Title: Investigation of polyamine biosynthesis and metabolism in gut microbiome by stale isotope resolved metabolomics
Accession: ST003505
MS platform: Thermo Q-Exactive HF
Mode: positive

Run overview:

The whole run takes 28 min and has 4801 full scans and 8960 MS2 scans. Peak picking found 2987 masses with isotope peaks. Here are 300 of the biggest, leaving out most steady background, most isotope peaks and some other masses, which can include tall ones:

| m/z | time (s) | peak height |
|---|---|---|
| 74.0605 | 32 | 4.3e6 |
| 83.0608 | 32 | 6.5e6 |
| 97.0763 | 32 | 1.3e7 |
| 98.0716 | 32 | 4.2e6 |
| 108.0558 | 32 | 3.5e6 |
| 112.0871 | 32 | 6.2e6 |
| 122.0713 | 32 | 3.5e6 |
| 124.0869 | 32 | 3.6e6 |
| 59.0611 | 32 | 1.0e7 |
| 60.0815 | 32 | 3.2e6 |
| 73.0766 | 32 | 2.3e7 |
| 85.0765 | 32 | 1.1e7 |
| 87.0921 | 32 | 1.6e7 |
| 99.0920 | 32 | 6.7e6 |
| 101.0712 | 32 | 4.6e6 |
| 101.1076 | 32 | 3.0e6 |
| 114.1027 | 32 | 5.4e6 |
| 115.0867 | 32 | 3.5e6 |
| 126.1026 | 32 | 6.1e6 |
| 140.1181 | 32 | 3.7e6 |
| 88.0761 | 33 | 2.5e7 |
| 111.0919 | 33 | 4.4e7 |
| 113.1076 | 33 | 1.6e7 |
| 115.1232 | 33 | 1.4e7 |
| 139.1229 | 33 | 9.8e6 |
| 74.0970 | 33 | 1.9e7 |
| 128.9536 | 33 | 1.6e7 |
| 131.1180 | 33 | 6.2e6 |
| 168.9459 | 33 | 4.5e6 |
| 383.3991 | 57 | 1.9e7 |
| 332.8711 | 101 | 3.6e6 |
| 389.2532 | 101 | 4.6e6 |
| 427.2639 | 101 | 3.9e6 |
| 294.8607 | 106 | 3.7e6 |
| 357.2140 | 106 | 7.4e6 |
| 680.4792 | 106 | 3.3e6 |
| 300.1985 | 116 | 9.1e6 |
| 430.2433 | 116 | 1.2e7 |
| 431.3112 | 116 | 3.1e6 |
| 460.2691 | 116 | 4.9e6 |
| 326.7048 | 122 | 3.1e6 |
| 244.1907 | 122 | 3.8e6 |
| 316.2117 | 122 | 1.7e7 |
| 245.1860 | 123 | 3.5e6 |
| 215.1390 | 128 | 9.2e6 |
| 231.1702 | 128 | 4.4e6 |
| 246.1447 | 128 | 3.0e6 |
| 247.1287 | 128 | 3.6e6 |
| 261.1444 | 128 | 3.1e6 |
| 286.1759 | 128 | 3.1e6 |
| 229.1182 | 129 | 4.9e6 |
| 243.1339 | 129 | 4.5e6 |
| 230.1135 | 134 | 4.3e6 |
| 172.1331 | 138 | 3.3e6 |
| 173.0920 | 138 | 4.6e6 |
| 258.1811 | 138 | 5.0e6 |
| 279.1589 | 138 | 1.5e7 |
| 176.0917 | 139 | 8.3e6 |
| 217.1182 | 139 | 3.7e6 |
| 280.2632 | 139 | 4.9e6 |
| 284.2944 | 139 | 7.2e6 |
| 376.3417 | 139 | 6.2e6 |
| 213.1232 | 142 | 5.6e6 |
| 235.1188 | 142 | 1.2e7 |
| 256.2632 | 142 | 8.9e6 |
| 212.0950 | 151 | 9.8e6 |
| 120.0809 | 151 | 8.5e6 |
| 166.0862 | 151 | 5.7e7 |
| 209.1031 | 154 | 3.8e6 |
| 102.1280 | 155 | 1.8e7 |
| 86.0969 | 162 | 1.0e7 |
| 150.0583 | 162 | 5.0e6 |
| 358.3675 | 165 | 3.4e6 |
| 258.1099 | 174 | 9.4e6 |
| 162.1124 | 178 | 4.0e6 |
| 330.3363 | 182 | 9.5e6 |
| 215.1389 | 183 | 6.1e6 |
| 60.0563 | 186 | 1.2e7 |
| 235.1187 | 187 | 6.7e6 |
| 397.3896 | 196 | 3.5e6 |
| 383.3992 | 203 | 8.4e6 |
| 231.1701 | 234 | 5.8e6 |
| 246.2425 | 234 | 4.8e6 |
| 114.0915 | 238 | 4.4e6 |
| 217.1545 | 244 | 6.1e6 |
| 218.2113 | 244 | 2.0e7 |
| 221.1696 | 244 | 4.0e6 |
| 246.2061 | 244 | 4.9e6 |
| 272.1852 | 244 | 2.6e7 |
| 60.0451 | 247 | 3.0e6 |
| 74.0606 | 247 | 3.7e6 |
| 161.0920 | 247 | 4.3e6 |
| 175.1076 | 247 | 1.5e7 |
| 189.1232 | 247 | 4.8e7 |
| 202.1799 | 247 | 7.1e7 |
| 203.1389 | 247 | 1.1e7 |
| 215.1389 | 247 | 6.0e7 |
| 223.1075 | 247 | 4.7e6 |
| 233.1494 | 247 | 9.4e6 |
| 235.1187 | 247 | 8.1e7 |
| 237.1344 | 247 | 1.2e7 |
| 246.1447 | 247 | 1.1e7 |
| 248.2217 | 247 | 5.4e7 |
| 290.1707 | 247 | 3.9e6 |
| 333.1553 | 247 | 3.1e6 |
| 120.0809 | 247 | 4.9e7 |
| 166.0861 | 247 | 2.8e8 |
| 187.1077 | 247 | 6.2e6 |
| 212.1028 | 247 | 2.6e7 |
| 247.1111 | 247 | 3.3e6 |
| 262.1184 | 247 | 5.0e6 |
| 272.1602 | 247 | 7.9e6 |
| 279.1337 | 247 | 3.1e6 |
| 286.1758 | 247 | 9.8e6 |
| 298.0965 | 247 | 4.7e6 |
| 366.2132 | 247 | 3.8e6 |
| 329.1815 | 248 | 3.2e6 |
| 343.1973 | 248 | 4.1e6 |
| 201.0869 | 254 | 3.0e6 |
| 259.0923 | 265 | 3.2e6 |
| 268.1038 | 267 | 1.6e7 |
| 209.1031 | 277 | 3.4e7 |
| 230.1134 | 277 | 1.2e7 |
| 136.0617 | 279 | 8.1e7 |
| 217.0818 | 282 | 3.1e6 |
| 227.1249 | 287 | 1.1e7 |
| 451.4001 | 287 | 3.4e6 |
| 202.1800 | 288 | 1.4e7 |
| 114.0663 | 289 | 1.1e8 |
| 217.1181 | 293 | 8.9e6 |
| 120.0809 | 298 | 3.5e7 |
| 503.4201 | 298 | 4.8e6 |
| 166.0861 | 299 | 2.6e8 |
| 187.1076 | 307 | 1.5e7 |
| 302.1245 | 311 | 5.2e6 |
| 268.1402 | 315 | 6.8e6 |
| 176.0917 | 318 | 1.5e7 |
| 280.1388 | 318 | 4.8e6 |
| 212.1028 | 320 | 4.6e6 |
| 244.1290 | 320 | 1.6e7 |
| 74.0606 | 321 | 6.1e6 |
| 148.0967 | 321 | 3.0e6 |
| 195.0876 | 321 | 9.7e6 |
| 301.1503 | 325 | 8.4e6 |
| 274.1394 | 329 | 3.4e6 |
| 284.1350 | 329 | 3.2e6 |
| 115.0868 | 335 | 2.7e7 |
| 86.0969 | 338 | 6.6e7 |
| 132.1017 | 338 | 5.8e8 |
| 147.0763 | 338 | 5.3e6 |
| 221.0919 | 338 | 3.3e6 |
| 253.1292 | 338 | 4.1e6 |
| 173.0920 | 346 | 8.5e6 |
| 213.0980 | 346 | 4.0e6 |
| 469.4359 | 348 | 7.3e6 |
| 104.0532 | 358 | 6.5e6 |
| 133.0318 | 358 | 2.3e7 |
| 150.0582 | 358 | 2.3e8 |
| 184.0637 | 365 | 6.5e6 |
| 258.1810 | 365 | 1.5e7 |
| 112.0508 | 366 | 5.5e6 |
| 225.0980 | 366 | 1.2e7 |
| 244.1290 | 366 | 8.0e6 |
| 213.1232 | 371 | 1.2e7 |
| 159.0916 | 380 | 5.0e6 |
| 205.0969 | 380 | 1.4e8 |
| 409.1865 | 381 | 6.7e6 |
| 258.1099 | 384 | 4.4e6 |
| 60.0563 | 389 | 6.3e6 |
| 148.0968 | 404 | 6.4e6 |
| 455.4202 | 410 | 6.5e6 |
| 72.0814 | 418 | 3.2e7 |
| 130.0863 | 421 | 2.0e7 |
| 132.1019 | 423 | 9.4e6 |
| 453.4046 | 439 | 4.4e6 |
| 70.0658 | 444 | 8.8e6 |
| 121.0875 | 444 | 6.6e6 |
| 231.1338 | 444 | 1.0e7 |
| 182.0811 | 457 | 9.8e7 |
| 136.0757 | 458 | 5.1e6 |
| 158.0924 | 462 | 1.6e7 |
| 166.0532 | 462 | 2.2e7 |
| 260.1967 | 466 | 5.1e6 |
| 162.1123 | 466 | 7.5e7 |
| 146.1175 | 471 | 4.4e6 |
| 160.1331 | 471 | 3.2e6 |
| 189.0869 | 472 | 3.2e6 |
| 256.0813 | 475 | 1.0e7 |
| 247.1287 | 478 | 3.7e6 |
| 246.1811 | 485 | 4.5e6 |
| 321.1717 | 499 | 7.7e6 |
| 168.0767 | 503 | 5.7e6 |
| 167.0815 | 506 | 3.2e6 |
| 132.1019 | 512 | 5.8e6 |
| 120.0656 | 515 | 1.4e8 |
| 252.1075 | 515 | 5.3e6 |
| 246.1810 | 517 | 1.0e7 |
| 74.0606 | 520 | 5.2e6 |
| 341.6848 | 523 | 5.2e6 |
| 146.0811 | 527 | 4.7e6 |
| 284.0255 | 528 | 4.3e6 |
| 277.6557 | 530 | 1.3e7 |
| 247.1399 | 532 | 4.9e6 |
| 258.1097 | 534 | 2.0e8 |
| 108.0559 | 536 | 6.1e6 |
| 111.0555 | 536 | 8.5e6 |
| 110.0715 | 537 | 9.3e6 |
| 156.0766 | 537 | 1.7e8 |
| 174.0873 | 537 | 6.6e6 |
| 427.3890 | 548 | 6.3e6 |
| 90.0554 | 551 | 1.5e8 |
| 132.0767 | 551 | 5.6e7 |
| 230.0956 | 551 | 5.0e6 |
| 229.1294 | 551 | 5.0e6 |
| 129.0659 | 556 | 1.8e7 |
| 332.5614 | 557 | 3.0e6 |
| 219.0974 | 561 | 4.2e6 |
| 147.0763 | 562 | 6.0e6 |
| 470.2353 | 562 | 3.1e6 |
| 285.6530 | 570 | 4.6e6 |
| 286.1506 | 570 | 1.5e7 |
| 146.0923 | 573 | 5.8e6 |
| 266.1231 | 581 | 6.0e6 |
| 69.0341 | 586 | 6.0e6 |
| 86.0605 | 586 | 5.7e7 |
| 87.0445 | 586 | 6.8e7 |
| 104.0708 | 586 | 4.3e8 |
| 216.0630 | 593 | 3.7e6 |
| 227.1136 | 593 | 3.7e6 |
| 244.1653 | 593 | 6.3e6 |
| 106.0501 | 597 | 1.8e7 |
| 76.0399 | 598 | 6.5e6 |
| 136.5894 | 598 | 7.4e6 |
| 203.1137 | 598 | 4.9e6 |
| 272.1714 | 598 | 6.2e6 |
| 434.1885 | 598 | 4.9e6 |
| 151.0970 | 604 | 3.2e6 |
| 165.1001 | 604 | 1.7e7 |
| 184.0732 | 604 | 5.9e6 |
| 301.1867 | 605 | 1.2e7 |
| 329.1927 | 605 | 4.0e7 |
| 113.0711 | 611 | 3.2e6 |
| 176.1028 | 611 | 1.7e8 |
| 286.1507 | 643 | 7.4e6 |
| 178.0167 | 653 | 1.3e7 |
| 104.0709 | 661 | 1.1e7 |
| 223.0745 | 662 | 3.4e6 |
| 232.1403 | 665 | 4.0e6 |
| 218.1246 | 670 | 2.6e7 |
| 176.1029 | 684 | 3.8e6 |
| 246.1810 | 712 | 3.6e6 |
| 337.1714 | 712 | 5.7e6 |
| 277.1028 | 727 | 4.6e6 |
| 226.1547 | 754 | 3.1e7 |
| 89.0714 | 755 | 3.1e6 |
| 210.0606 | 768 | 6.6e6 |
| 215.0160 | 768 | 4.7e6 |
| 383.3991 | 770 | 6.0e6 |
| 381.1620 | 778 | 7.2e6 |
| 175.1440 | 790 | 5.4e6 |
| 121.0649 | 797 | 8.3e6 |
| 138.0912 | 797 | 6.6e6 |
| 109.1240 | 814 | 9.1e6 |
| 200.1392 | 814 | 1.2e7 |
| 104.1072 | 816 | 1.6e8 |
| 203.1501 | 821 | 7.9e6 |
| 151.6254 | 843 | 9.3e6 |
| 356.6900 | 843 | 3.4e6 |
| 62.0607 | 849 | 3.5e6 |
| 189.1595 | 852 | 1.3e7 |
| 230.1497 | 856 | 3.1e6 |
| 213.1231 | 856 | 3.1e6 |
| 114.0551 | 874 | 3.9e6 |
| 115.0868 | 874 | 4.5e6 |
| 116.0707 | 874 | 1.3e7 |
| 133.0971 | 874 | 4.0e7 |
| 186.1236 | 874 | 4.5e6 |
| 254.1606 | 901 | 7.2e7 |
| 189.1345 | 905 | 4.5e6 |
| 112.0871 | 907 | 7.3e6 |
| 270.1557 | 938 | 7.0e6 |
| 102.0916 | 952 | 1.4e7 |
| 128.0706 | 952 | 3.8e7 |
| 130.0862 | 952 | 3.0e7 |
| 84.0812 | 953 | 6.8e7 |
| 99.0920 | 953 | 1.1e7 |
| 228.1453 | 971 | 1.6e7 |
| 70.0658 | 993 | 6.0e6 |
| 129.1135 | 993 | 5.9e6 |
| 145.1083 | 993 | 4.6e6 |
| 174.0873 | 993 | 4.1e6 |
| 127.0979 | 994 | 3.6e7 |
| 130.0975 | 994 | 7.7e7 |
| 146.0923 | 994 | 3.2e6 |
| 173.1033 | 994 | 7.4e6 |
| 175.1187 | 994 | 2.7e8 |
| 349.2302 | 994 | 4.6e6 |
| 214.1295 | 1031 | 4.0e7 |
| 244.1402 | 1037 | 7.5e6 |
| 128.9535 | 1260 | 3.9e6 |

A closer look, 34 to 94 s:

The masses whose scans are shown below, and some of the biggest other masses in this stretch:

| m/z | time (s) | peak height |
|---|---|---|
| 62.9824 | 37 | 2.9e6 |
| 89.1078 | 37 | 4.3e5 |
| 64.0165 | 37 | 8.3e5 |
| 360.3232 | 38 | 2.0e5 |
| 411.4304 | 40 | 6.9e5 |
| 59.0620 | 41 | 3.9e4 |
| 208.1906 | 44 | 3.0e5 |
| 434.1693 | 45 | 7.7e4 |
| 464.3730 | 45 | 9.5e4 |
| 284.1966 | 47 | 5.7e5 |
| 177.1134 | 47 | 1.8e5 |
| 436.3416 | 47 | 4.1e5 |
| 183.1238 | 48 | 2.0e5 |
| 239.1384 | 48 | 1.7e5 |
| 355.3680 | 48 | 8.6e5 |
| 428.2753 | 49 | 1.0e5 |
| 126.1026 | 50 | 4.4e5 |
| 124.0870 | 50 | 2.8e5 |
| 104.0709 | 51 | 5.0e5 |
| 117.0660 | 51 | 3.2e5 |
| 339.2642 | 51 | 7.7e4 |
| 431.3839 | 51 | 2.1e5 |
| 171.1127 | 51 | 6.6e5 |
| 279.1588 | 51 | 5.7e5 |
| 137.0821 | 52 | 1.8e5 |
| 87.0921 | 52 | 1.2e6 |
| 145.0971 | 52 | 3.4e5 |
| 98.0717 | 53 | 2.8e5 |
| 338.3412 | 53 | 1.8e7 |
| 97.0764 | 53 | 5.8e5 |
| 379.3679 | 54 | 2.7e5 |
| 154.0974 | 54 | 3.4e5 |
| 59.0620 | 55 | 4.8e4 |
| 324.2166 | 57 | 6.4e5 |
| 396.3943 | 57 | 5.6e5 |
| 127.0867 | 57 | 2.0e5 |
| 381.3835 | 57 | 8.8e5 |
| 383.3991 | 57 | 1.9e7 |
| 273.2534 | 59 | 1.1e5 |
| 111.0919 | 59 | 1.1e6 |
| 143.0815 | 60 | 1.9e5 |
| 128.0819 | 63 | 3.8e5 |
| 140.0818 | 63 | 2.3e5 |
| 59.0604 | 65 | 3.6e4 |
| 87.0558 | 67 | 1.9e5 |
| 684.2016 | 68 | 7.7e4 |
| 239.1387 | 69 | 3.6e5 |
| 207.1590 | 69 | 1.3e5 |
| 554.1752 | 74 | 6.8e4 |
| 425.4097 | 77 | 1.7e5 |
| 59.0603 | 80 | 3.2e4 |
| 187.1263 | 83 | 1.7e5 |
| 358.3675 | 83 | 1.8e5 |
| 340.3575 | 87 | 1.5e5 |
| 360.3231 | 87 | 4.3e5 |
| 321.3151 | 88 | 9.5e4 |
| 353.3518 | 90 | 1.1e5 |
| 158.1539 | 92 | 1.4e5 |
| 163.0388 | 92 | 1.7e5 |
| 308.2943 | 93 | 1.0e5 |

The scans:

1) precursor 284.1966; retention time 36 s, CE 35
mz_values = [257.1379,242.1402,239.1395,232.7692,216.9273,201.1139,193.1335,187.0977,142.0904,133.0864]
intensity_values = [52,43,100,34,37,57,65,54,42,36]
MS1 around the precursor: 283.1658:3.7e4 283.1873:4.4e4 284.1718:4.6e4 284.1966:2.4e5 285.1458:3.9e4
Ion formula probably C14H26N3O3+. A better scan would help confirm this.

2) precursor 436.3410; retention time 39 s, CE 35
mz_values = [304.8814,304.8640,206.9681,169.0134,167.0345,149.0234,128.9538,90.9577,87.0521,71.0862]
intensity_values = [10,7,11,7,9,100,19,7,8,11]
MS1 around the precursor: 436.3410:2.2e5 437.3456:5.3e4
Ion formula probably C26H46NO4+. Estimated probability 0.62.
Possible structures for C26H42O4 [M+NH4]+ (probability):
  0.13 Dinonyl phthalate, CCCCCCCCCOC(=O)c1ccccc1C(=O)OCCCCCCCCC
  0.04 Octyl decyl phthalate, CCCCCCCCCCOC(=O)c1ccccc1C(=O)OCCCCCCCC
  0.03 2-octadecoxycarbonylbenzoic acid, CCCCCCCCCCCCCCCCCCOC(=O)c1ccccc1C(=O)O
  0.80 not listed
Assigned peaks:
  167.0345: C8H7O4+
  149.0234: C8H5O3+
  71.0862: C5H11+

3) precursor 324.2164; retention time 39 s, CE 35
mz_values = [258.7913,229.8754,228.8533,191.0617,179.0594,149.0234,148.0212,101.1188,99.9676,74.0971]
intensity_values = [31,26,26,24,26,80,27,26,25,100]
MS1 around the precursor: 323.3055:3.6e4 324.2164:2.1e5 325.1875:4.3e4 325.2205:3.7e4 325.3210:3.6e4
The ion is C18H30NO4+.

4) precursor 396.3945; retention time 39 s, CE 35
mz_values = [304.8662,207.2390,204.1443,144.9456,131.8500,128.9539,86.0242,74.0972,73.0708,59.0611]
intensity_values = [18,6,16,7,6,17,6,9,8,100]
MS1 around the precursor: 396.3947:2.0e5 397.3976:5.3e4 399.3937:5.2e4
Ion formula probably C24H50N3O+. Another ion of the same compound would help confirm this. Estimated probability 0.83.
Assigned peaks:
  74.0972: C4H12N+
  59.0611: C2H7N2+

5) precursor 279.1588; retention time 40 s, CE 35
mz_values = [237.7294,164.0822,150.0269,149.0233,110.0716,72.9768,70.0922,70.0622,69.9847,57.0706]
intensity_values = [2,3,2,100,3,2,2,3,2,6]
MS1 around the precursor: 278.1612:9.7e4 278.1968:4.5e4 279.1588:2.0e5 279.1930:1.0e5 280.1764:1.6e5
C16H23O4+; most likely C16H22O4 as [M+H]+. No structure assigned. A better scan would help confirm this. Estimated probability 0.90.
Possible structures for C16H22O4 [M+H]+ (probability):
  0.47 Dibutyl phthalate, CCCCOC(=O)c1ccccc1C(=O)OCCCC
  0.14 Diisobutyl phthalate, CC(C)COC(=O)c1ccccc1C(=O)OCC(C)C
  0.05 MEHP, CCCCC(CC)COC(=O)c1ccccc1C(=O)O
  0.34 not listed
Assigned peaks:
  149.0233: C8H5O3+
  57.0706: C4H9+

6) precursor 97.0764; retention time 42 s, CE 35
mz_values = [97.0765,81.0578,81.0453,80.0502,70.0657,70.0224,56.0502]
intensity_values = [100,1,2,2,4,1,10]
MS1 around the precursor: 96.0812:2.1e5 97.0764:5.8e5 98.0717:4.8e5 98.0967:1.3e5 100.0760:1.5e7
The ion is C5H9N2+. Estimated probability 1.00.
Assigned peaks:
  97.0765: precursor
  81.0453: C4H5N2+ (CH4 lost)
  80.0502: C5H6N+ (NH3 lost)
  70.0657: C4H8N+ (HCN lost)
  56.0502: C3H6N+ (C2H3N lost)

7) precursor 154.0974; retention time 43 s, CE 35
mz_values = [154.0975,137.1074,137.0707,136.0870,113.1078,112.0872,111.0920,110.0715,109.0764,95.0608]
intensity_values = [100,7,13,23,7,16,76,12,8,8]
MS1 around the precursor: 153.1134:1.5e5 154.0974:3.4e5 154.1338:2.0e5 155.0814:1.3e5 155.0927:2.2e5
C7H12N3O+; most likely C7H11N3O as [M+H]+. No structure assigned. Estimated probability 0.72.
Assigned peaks:
  154.0975: precursor
  137.0707: C7H9N2O+ (NH3 lost)
  136.0870: C7H10N3+ (H2O lost)
  112.0872: C5H10N3+ (C2H2O lost)
  111.0920: C6H11N2+ (HNCO lost)
  110.0715: C5H8N3+ (C2H4O lost)
  109.0764: C6H9N2+ (CH3NO lost)
  95.0608: C5H7N2+ (C2H5NO lost)

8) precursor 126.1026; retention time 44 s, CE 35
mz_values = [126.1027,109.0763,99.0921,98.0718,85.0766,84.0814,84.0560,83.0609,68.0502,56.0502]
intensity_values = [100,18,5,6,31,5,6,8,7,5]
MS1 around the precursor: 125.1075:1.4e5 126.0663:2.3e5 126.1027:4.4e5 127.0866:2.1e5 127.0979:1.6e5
The ion is C6H12N3+. Estimated probability 1.00.
Assigned peaks:
  126.1027: precursor
  109.0763: C6H9N2+ (NH3 lost)
  99.0921: C5H11N2+ (HCN lost)
  98.0718: C4H8N3+ (C2H4 lost)
  85.0766: C4H9N2+ (C2H3N lost)
  84.0814: C5H10N+ (CH2N2 lost)
  84.0560: C3H6N3+ (C3H6 lost)
  83.0609: C4H7N2+ (C2H5N lost)
  68.0502: C4H6N+ (C2H6N2 lost)
  56.0502: C3H6N+ (C3H6N2 lost)

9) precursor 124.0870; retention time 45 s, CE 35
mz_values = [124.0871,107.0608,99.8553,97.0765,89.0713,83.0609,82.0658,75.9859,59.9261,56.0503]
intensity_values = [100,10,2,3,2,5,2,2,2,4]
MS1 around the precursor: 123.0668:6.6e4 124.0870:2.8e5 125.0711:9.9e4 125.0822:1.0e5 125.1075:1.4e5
The ion is C6H10N3+. Estimated probability 1.00.
Assigned peaks:
  124.0871: precursor
  107.0608: C6H7N2+ (NH3 lost)
  97.0765: C5H9N2+ (HCN lost)
  83.0609: C4H7N2+ (C2H3N lost)
  82.0658: C5H8N+ (CH2N2 lost)
  56.0503: C3H6N+ (C3H4N2 lost)

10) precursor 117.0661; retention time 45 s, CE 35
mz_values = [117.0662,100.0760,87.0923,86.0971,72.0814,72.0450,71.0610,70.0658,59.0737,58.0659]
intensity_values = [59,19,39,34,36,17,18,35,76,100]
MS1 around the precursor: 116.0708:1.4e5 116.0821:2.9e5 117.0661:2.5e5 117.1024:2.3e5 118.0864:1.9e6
C4H9N2O2+; most likely C4H8N2O2 as [M+H]+. No structure assigned. Estimated probability 0.91.
Assigned peaks:
  117.0662: precursor
  72.0450: C3H6NO+ (CH3NO lost)
  71.0610: C3H7N2+ (CH2O2 lost)
  58.0659: C3H8N+ (CHNO2 lost)

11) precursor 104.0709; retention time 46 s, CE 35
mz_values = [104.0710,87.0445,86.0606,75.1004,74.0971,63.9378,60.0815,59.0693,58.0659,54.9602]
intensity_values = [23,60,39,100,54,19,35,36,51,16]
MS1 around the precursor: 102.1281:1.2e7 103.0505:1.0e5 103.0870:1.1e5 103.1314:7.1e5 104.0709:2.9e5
C4H10NO2+; most likely C4H9NO2 as [M+H]+. No structure assigned.

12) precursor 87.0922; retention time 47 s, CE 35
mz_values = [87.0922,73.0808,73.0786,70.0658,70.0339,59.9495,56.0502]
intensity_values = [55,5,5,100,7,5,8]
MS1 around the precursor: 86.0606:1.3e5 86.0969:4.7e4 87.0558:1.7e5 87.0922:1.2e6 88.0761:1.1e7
Losses from the precursor: NH3 to 70.0658. Low-mass fragments fit 70.0658 C4H8N+. Possible markers: 70.0658 (proline immonium).

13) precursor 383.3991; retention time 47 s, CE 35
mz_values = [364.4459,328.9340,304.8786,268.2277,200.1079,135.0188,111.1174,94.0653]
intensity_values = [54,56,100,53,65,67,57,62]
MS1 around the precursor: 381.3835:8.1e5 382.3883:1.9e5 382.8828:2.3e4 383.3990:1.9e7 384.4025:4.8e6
Ion formula probably C24H51N2O+. Another ion of the same compound would help confirm this. Some main peaks are unassigned, so the spectrum may be mixed.

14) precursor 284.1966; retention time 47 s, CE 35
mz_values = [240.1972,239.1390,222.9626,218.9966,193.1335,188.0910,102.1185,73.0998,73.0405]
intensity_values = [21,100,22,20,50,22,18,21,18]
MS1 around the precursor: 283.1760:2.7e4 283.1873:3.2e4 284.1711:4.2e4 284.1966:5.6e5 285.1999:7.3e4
Ion formula probably C14H26N3O3+. A better scan would help confirm this. Estimated probability 0.84.
Assigned peaks:
  239.1390: C12H19N2O3+ (C2H7N lost)
  193.1335: C11H17N2O+ (C3H9NO2 lost)
  73.0405: C2H5N2O+

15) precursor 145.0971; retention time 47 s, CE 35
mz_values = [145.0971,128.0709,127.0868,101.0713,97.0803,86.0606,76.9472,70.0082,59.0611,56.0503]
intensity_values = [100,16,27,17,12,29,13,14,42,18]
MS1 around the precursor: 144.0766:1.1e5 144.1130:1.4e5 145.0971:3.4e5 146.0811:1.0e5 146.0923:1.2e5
The ion is C6H13N2O2+. Estimated probability 0.97.
Assigned peaks:
  145.0971: precursor
  128.0709: C6H10NO2+ (NH3 lost)
  127.0868: C6H11N2O+ (H2O lost)
  101.0713: C4H9N2O+ (C2H4O lost)
  86.0606: C4H8NO+ (C2H5NO lost)
  59.0611: C2H7N2+ (C4H6O2 lost)
  56.0503: C3H6N+ (C3H7NO2 lost)

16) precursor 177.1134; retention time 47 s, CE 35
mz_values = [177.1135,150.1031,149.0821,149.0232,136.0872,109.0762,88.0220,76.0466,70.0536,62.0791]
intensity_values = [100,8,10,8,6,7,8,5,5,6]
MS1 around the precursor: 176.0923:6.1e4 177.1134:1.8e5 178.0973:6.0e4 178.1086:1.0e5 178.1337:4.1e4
Ion formula probably C9H13N4+. A better scan would help confirm this.

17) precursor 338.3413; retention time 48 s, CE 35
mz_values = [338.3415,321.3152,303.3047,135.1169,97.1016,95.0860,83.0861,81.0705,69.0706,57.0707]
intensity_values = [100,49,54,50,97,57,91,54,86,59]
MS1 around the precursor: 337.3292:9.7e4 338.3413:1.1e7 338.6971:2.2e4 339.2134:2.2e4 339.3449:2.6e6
The ion is C22H44NO+. Estimated probability 1.00. Class: Fatty Acyls.
Assigned peaks:
  338.3415: precursor
  321.3152: C22H41O+ (NH3 lost)
  303.3047: C22H39+ (H2O + NH3 lost)
  135.1169: C10H15+
  97.1016: C7H13+
  95.0860: C7H11+
  83.0861: C6H11+
  81.0705: C6H9+
  69.0706: C5H9+
  57.0707: C4H9+

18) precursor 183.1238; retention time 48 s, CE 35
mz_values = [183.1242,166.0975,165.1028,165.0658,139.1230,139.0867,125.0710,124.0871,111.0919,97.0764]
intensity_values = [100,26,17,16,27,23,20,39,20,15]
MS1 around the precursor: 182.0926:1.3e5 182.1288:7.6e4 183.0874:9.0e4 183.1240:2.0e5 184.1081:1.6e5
C8H15N4O+; most likely C8H14N4O as [M+H]+. No structure assigned. Estimated probability 0.79.
Assigned peaks:
  183.1242: precursor
  166.0975: C8H12N3O+ (NH3 lost)
  139.0867: C7H11N2O+ (CH4N2 lost)
  125.0710: C6H9N2O+ (C2H6N2 lost)
  124.0871: C6H10N3+ (C2H5NO lost)
  111.0919: C6H11N2+ (C2H4N2O lost)
  97.0764: C5H9N2+ (C3H6N2O lost)

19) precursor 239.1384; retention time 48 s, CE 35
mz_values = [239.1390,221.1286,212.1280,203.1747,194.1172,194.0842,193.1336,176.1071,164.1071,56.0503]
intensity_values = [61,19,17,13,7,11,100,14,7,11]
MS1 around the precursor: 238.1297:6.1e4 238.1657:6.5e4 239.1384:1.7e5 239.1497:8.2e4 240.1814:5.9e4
The ion is C12H19N2O3+. Estimated probability 0.98.
Possible structures for C12H18N2O3 [M+H]+ (probability):
  0.04 O=C(O)C1C2CNCC(C2)C2CCCC(=O)N21
  0.04 2-amino-6-(2-formyl-5-methylpyrrol-1-yl)hexanoic acid, Cc1ccc(C=O)n1CCCCC(N)C(=O)O (in silico)
  0.03 O=C(O)C1CC2(CN1)CC1(CCCC1)NC2=O
  0.89 not listed
Assigned peaks:
  239.1390: precursor
  221.1286: C12H17N2O2+ (H2O lost)
  212.1280: C11H18NO3+ (HCN lost)
  194.1172: C11H16NO2+ (CH3NO lost)
  193.1336: C11H17N2O+ (CH2O2 lost)
  176.1071: C11H14NO+ (CH5NO2 lost)
  164.1071: C10H14NO+ (C2H5NO2 lost)
  56.0503: C3H6N+

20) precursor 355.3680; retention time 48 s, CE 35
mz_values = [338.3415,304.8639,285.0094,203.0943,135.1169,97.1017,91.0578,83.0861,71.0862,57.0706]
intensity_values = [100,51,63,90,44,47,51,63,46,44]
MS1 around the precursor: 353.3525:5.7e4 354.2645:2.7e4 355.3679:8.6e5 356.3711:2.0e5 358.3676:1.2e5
C22H47N2O+; most likely C22H43NO as [M+NH4]+. No structure assigned. Estimated probability 0.74.
Assigned peaks:
  338.3415: C22H44NO+ (NH3 lost)
  135.1169: C10H15+
  97.1017: C7H13+
  83.0861: C6H11+
  71.0862: C5H11+
  57.0706: C4H9+

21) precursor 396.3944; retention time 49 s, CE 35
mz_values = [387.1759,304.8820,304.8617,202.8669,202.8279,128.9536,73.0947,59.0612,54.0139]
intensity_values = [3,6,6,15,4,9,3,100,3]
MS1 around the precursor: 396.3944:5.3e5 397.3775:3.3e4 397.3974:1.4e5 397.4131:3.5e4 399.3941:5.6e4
The ion is C24H50N3O+. Another ion of the same compound would help confirm this. Estimated probability 0.95.
Assigned peaks:
  59.0612: C2H7N2+

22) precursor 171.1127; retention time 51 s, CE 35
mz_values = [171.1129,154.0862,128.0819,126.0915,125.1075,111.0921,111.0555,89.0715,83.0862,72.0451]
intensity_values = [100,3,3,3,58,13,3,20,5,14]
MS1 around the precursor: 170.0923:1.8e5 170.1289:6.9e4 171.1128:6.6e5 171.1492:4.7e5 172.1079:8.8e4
C8H15N2O2+; most likely C8H14N2O2 as [M+H]+. No structure assigned. Estimated probability 0.80. The spectrum may be mixed.
Assigned peaks:
  171.1129: precursor
  154.0862: C8H12NO2+ (NH3 lost)
  126.0915: C7H12NO+ (CH3NO lost)
  125.1075: C7H13N2+ (CH2O2 lost)
  111.0921: C6H11N2+ (C2H4O2 lost)
  111.0555: C5H7N2O+ (C3H8O lost)
  89.0715: C3H9N2O+ (C5H6O lost)
  83.0862: C6H11+ (C2H4N2O2 lost)
  72.0451: C3H6NO+ (C5H9NO lost)

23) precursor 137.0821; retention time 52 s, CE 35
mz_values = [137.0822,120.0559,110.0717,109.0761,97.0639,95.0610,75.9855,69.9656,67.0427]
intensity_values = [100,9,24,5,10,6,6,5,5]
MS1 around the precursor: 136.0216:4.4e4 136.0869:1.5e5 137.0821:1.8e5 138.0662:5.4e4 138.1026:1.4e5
C6H9N4+; most likely C6H8N4 as [M+H]+. No structure assigned. Estimated probability 0.80.
Assigned peaks:
  137.0822: precursor
  120.0559: C6H6N3+ (NH3 lost)
  110.0717: C5H8N3+ (HCN lost)
  95.0610: C5H7N2+ (CH2N2 lost)

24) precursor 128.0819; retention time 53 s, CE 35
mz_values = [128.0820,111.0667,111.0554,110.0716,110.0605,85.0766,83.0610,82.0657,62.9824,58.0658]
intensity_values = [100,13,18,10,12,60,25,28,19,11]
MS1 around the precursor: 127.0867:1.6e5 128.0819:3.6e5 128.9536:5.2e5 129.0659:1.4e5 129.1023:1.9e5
The ion is C5H10N3O+. Estimated probability 1.00.
Assigned peaks:
  128.0820: precursor
  111.0554: C5H7N2O+ (NH3 lost)
  110.0716: C5H8N3+ (H2O lost)
  85.0766: C4H9N2+ (HNCO lost)
  83.0610: C4H7N2+ (CH3NO lost)
  58.0658: C3H8N+ (C2H2N2O lost)

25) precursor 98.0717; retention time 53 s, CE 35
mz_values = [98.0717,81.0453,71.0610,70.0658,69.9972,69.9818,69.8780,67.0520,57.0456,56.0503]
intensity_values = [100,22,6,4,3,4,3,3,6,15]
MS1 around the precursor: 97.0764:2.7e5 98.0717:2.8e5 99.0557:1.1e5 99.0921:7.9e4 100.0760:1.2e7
C4H8N3+; most likely C4H7N3 as [M+H]+. No structure assigned. Estimated probability 0.81.
Assigned peaks:
  98.0717: precursor
  81.0453: C4H5N2+ (NH3 lost)
  71.0610: C3H7N2+ (HCN lost)
  57.0456: C2H5N2+ (C2H3N lost)
  56.0503: C3H6N+ (CH2N2 lost)

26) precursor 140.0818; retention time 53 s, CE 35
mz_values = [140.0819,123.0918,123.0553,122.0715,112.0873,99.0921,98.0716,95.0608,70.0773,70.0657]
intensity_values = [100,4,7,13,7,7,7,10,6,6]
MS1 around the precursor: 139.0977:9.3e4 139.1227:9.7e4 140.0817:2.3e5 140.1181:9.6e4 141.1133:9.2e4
C6H10N3O+; most likely C6H9N3O as [M+H]+. No structure assigned. Estimated probability 0.87.
Possible structures for C6H9N3O [M+H]+ (probability):
  0.34 N-[2-(1H-imidazol-5-yl)ethyl]formamide, O=CNCCc1cnc[nH]1
  0.07 histidinal, NC(C=O)Cc1c[nH]cn1
  0.59 not listed
Assigned peaks:
  140.0819: precursor
  123.0553: C6H7N2O+ (NH3 lost)
  122.0715: C6H8N3+ (H2O lost)
  112.0873: C5H10N3+ (CO lost)
  98.0716: C4H8N3+ (C2H2O lost)
  95.0608: C5H7N2+ (CH3NO lost)
  70.0657: C4H8N+ (C2H2N2O lost)

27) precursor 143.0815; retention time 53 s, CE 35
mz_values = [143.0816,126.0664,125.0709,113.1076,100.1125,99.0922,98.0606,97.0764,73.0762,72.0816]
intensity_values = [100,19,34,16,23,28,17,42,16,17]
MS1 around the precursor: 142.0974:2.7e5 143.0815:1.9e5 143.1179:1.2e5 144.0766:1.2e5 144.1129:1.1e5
The ion is C6H11N2O2+. Estimated probability 0.99.
Assigned peaks:
  143.0816: precursor
  125.0709: C6H9N2O+ (H2O lost)
  99.0922: C5H11N2+ (CO2 lost)
  98.0606: C5H8NO+ (CH3NO lost)
  97.0764: C5H9N2+ (CH2O2 lost)
  73.0762: C3H9N2+ (C3H2O2 lost)
  72.0816: C4H10N+ (C2HNO2 lost)

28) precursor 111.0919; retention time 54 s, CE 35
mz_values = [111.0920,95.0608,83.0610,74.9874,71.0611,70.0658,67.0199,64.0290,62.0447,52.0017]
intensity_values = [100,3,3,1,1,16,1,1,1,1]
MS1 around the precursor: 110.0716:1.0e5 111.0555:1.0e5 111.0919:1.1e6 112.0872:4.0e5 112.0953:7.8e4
The ion is C6H11N2+. Estimated probability 0.99.
Assigned peaks:
  111.0920: precursor
  95.0608: C5H7N2+ (CH4 lost)
  83.0610: C4H7N2+ (C2H4 lost)
  71.0611: C3H7N2+ (C3H4 lost)
  70.0658: C4H8N+ (C2H3N lost)

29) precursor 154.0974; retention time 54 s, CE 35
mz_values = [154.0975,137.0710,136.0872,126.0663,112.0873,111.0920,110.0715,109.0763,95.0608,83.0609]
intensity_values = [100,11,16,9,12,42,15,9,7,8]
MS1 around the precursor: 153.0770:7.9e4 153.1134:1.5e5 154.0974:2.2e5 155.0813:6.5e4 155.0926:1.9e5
C7H12N3O+; most likely C7H11N3O as [M+H]+. No structure assigned. Estimated probability 0.73.
Assigned peaks:
  154.0975: precursor
  137.0710: C7H9N2O+ (NH3 lost)
  136.0872: C7H10N3+ (H2O lost)
  126.0663: C5H8N3O+ (C2H4 lost)
  112.0873: C5H10N3+ (C2H2O lost)
  111.0920: C6H11N2+ (HNCO lost)
  110.0715: C5H8N3+ (C2H4O lost)
  109.0763: C6H9N2+ (CH3NO lost)
  95.0608: C5H7N2+ (C2H5NO lost)
  83.0609: C4H7N2+ (C3H5NO lost)

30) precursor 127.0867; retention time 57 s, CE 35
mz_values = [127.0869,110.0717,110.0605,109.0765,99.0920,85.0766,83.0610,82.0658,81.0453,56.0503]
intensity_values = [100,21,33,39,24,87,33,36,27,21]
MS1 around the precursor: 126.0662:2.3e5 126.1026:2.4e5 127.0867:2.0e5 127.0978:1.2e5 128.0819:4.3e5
Losses from the precursor: NH3 to 110.0605, H2O to 109.0765, C2H2O to 85.0766, CH3NO to 82.0658. Low-mass fragments fit 110.0605 C6H8NO+, 109.0765 C6H9N2+, 99.0920 C5H11N2+, 85.0766 C4H9N2+, 83.0610 C4H7N2+, 82.0658 C5H8N+, 81.0453 C4H5N2+. The spectrum may be mixed.

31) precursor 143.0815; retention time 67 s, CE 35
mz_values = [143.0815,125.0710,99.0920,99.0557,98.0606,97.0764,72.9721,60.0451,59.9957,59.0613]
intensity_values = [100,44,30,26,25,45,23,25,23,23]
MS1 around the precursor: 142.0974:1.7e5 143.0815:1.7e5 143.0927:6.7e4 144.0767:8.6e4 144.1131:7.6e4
C6H11N2O2+; most likely C6H10N2O2 as [M+H]+. No structure assigned. Estimated probability 0.83.
Assigned peaks:
  143.0815: precursor
  125.0710: C6H9N2O+ (H2O lost)
  99.0920: C5H11N2+ (CO2 lost)
  99.0557: C4H7N2O+ (C2H4O lost)
  98.0606: C5H8NO+ (CH3NO lost)
  97.0764: C5H9N2+ (CH2O2 lost)
  60.0451: C2H6NO+ (C4H5NO lost)
  59.0613: C2H7N2+ (C4H4O2 lost)

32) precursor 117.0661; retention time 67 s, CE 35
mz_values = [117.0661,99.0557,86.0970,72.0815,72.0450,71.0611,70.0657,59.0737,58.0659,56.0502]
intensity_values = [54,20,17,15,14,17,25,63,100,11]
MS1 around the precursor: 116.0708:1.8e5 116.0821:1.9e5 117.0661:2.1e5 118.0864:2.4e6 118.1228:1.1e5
C4H9N2O2+; most likely C4H8N2O2 as [M+H]+. No structure assigned. Estimated probability 0.92.
Assigned peaks:
  117.0661: precursor
  99.0557: C4H7N2O+ (H2O lost)
  72.0450: C3H6NO+ (CH3NO lost)
  71.0611: C3H7N2+ (CH2O2 lost)
  58.0659: C3H8N+ (CHNO2 lost)
  56.0502: C3H6N+ (CH3NO2 lost)

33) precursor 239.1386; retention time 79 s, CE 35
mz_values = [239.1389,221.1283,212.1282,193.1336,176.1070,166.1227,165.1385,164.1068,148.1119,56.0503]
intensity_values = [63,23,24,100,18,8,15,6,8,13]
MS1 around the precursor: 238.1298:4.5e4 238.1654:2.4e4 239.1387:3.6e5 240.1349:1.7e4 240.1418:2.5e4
The ion is C12H19N2O3+. Estimated probability 0.98. Class: Carboxylic acids and derivatives.
Assigned peaks:
  239.1389: precursor
  221.1283: C12H17N2O2+ (H2O lost)
  212.1282: C11H18NO3+ (HCN lost)
  193.1336: C11H17N2O+ (CH2O2 lost)
  176.1070: C11H14NO+ (CH5NO2 lost)
  166.1227: C10H16NO+ (C2H3NO2 lost)
  165.1385: C10H17N2+ (C2H2O3 lost)
  164.1068: C10H14NO+ (C2H5NO2 lost)
  148.1119: C10H14N+ (C2H5NO3 lost)
  56.0503: C3H6N+

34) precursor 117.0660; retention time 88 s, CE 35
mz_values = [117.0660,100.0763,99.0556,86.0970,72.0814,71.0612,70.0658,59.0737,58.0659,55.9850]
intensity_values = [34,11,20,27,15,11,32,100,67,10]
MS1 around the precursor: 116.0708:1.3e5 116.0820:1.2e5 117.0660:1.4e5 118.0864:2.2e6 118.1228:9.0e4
C4H9N2O2+; most likely C4H8N2O2 as [M+H]+. No structure assigned. Estimated probability 0.93.
Assigned peaks:
  117.0660: precursor
  99.0556: C4H7N2O+ (H2O lost)
  71.0612: C3H7N2+ (CH2O2 lost)
  58.0659: C3H8N+ (CHNO2 lost)

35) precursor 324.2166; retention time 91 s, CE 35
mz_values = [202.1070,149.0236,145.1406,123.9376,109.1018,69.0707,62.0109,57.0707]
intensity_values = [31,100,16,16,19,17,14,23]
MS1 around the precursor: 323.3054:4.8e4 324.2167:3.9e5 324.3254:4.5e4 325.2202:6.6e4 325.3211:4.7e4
The ion is C18H30NO4+. Estimated probability 1.00. Class: Benzene and substituted derivatives.
Assigned peaks:
  202.1070: C9H16NO4+
  149.0236: C8H5O3+
  109.1018: C8H13+
  69.0707: C5H9+
  57.0707: C4H9+

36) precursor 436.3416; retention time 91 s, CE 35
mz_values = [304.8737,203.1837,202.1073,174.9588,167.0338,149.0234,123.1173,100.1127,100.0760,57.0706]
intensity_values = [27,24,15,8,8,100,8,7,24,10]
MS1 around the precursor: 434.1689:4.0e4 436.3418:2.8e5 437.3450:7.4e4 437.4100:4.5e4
The ion is C26H46NO4+. Estimated probability 0.95.
Assigned peaks:
  202.1073: C9H16NO4+
  167.0338: C8H7O4+
  149.0234: C8H5O3+
  123.1173: C9H15+
  57.0706: C4H9+

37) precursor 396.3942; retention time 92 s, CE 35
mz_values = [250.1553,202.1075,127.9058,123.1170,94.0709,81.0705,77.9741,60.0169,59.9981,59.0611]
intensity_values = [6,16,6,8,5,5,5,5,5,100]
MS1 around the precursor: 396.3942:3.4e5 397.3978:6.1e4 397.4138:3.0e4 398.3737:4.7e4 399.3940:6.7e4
The ion is C24H50N3O+. Another ion of the same compound would help confirm this. Estimated probability 0.94.
Assigned peaks:
  123.1170: C9H15+
  81.0705: C6H9+
  59.0611: C2H7N2+

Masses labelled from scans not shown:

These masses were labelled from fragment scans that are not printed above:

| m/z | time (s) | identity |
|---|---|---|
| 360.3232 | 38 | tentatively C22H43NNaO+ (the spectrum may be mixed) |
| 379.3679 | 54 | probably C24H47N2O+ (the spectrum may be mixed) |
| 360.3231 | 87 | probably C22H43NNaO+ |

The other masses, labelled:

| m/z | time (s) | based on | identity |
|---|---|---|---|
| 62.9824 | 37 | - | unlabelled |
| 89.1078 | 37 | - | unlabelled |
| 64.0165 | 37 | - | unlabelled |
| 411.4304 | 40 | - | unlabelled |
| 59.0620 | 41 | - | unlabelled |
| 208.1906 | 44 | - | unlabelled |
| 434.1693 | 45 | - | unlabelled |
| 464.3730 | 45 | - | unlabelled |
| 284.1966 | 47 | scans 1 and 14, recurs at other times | tentatively C14H26N3O3+ (perhaps background, or a peak's tail) |
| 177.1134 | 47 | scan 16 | tentatively C9H13N4+ |
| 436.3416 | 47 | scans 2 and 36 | tentatively C26H46NO4+ |
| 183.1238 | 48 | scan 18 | probably C8H14N4O [M+H]+ |
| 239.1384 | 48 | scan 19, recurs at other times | C12H19N2O3+ (perhaps background, or a peak's tail) |
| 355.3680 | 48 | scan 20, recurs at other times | probably C22H43NO [M+NH4]+ (perhaps background, or a peak's tail) |
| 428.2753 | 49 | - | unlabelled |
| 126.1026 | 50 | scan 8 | C6H12N3+ |
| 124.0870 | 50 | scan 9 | C6H10N3+ |
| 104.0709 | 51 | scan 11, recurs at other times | probably C4H9NO2 [M+H]+ (perhaps background, or a peak's tail) |
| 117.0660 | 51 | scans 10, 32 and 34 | probably C4H8N2O2 [M+H]+ |
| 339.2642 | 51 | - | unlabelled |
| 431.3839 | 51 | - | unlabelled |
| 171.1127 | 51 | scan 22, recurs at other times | probably C8H14N2O2 [M+H]+ (the spectrum may be mixed) (perhaps background, or a peak's tail) |
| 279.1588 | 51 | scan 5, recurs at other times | probably C16H22O4 [M+H]+ (perhaps background, or a peak's tail) |
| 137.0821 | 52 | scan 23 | probably C6H8N4 [M+H]+ |
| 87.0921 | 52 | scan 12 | unlabelled |
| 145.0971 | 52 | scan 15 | C6H13N2O2+ |
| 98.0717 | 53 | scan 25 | probably C4H7N3 [M+H]+ |
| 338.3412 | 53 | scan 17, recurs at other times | C22H44NO+ (perhaps background, or a peak's tail) |
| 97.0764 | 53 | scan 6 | C5H9N2+ |
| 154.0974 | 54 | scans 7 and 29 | probably C7H11N3O [M+H]+ |
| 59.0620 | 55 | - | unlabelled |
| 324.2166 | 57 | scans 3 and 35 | probably C18H30NO4+ |
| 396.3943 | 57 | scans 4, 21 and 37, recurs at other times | tentatively C24H50N3O+ (perhaps background, or a peak's tail) |
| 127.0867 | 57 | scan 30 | unlabelled |
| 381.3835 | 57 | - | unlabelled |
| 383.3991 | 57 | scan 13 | tentatively C24H51N2O+ (the spectrum may be mixed) |
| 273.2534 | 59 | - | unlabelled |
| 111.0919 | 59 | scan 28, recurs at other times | C6H11N2+ (perhaps background, or a peak's tail) |
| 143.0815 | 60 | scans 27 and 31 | probably C6H10N2O2 [M+H]+ |
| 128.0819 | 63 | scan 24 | C5H10N3O+ |
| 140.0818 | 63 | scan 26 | probably C6H9N3O [M+H]+ |
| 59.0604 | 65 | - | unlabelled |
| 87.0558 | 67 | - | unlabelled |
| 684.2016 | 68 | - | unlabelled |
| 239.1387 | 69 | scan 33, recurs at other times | C12H19N2O3+ (perhaps background, or a peak's tail) |
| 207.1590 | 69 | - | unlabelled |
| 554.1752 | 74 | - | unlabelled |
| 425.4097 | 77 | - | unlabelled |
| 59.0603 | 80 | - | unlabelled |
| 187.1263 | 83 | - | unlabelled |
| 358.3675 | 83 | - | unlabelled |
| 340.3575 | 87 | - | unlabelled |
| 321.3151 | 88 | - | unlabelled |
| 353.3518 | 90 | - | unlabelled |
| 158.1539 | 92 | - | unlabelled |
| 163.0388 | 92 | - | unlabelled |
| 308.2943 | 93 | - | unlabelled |